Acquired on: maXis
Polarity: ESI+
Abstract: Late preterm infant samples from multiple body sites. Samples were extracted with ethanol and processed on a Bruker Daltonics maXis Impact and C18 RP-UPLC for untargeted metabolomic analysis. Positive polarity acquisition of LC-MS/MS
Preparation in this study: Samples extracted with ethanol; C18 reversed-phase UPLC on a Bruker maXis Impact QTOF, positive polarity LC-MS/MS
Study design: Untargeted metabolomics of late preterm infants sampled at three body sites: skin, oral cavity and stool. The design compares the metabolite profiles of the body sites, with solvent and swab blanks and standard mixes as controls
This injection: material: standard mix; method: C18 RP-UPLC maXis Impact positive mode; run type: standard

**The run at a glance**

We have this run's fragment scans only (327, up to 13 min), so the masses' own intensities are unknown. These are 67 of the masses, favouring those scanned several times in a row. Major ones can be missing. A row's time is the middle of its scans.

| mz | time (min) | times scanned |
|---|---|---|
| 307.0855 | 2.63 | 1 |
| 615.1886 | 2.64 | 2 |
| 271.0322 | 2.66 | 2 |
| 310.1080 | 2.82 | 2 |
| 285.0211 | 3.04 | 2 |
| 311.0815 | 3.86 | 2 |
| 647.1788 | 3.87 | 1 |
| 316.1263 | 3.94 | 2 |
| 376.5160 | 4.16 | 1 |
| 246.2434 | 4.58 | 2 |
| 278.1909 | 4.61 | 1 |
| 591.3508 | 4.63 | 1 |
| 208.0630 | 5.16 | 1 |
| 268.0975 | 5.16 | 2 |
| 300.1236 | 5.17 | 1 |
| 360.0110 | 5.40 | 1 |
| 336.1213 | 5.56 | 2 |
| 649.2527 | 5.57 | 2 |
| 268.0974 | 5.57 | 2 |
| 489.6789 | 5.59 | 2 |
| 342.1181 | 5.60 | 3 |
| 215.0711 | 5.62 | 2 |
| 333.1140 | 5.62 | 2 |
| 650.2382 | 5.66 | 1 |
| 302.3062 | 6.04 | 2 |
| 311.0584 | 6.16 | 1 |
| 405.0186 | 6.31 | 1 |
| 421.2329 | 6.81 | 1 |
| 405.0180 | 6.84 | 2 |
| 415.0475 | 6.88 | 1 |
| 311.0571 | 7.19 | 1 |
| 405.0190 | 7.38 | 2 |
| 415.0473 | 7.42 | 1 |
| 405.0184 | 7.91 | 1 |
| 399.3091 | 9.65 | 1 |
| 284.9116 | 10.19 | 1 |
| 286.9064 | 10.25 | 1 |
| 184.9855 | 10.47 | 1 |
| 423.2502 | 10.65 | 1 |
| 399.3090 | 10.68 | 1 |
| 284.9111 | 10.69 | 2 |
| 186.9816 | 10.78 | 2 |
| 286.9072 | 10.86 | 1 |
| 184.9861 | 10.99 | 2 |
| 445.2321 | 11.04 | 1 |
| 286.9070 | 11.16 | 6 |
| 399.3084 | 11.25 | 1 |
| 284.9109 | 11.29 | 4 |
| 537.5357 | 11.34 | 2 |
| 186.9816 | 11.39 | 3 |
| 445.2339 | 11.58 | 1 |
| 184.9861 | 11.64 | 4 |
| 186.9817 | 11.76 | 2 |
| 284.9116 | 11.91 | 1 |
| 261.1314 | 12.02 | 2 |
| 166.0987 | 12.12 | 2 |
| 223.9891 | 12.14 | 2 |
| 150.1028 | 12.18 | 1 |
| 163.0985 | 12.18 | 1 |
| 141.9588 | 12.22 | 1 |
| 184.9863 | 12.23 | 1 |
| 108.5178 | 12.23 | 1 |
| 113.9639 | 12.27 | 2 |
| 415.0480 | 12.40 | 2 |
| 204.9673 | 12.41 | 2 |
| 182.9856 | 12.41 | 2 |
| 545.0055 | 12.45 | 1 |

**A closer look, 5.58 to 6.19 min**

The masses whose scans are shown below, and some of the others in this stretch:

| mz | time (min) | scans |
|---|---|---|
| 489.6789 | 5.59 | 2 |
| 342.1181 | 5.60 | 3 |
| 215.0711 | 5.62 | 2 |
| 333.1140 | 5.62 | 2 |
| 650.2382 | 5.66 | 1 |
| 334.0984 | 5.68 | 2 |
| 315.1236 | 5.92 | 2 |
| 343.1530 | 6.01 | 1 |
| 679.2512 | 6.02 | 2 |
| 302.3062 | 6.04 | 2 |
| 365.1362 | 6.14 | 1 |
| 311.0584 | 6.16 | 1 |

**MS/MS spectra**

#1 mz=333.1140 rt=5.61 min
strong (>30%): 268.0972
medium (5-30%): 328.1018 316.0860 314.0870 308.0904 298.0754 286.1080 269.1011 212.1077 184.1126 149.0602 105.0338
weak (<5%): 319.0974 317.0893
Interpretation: Likely metal adduct ion.

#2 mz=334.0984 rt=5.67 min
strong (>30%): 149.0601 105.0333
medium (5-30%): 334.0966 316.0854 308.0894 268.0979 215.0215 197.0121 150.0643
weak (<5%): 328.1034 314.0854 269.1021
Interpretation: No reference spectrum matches. No formula scored well.

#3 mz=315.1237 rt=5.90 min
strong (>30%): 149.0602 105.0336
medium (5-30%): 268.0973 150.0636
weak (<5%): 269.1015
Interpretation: Tentatively Diethylene glycol dibenzoate, O=C(OCCOCCOC(=O)c1ccccc1)c1ccccc1 (C18H18O5, [M+H]+).
Peak assignments:
105.0336 C7H5O+
Chance of each structure for C18H18O5 [M+H]+:
0.56 Diethylene glycol dibenzoate, O=C(OCCOCCOC(=O)c1ccccc1)c1ccccc1
0.44 not listed

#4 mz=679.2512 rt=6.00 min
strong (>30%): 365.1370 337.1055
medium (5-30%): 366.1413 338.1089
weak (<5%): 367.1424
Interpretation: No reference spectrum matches. Candidate ion formulas, none certain: C40H39O10+ 0.12.

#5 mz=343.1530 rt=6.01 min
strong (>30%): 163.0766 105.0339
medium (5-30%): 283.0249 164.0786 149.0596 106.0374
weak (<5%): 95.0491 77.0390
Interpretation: Tentatively Di(propylene glycol) dibenzoate, CC(COCC(C)OC(=O)c1ccccc1)OC(=O)c1ccccc1 (C20H22O5, [M+H]+). Class: Benzene and substituted derivatives.
Peak assignments:
163.0766 C10H11O2+ (C10H12O3 lost)
105.0339 C7H5O+
Chance of each structure for C20H22O5 [M+H]+:
0.59 Di(propylene glycol) dibenzoate, CC(COCC(C)OC(=O)c1ccccc1)OC(=O)c1ccccc1
0.11 2-(2-benzoyloxypropoxy)propyl benzoate, CC(COC(=O)c1ccccc1)OCC(C)OC(=O)c1ccccc1
0.10 3-(3-benzoyloxypropoxy)propyl benzoate, O=C(OCCCOCCCOC(=O)c1ccccc1)c1ccccc1
0.09 2-(1-benzoyloxypropan-2-yloxy)propyl benzoate, CC(COC(=O)c1ccccc1)OC(C)COC(=O)c1ccccc1
0.11 not listed

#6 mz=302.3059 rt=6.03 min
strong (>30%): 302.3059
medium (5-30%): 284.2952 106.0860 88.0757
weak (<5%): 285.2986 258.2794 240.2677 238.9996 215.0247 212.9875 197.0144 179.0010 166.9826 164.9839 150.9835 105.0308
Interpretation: The ion is C18H40NO2+.

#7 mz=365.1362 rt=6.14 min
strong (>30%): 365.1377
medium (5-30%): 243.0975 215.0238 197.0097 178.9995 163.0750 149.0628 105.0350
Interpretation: Ion C20H22NaO5+, likely [M+Na]+ of C20H22O5; structure open. Class: Benzene and substituted derivatives. A better scan would help confirm this.
Peak assignments:
365.1377 precursor
243.0975 C13H16NaO3+ (C7H6O2 lost)
105.0350 C7H5O+
Chance of each structure for C20H22O5 [M+Na]+:
0.20 Di(propylene glycol) dibenzoate, CC(COCC(C)OC(=O)c1ccccc1)OC(=O)c1ccccc1
0.11 2-(2-benzoyloxypropoxy)propyl benzoate, CC(COC(=O)c1ccccc1)OCC(C)OC(=O)c1ccccc1
0.08 3-(3-benzoyloxypropoxy)propyl benzoate, O=C(OCCCOCCCOC(=O)c1ccccc1)c1ccccc1
0.61 not listed

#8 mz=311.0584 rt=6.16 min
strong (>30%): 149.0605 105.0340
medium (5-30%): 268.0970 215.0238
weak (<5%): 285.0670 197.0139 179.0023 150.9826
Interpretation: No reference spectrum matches. Candidate ion formulas, none certain: C17H12ClN2O2+ 0.61. The first would be C17H11ClN2O2 as [M+H]+.

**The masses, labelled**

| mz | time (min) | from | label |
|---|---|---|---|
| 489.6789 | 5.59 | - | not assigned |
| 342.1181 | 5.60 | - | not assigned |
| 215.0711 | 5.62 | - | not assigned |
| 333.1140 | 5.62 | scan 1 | probably a metal adduct ion |
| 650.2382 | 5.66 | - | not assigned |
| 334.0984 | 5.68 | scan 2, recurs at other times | not assigned (perhaps background, or a peak's tail) |
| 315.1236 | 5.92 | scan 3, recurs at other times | tentatively Diethylene glycol dibenzoate, C18H18O5 [M+H]+, usually a lab contaminant (perhaps background, or a peak's tail) |
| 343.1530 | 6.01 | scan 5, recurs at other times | tentatively Di(propylene glycol) dibenzoate, C20H22O5 [M+H]+, usually a lab contaminant (perhaps background, or a peak's tail) |
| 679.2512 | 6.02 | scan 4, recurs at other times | not assigned (perhaps background, or a peak's tail) |
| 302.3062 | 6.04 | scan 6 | probably C18H40NO2+ |
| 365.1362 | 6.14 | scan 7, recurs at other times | probably C20H22O5 [M+Na]+ (perhaps background, or a peak's tail) |
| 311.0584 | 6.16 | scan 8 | not assigned |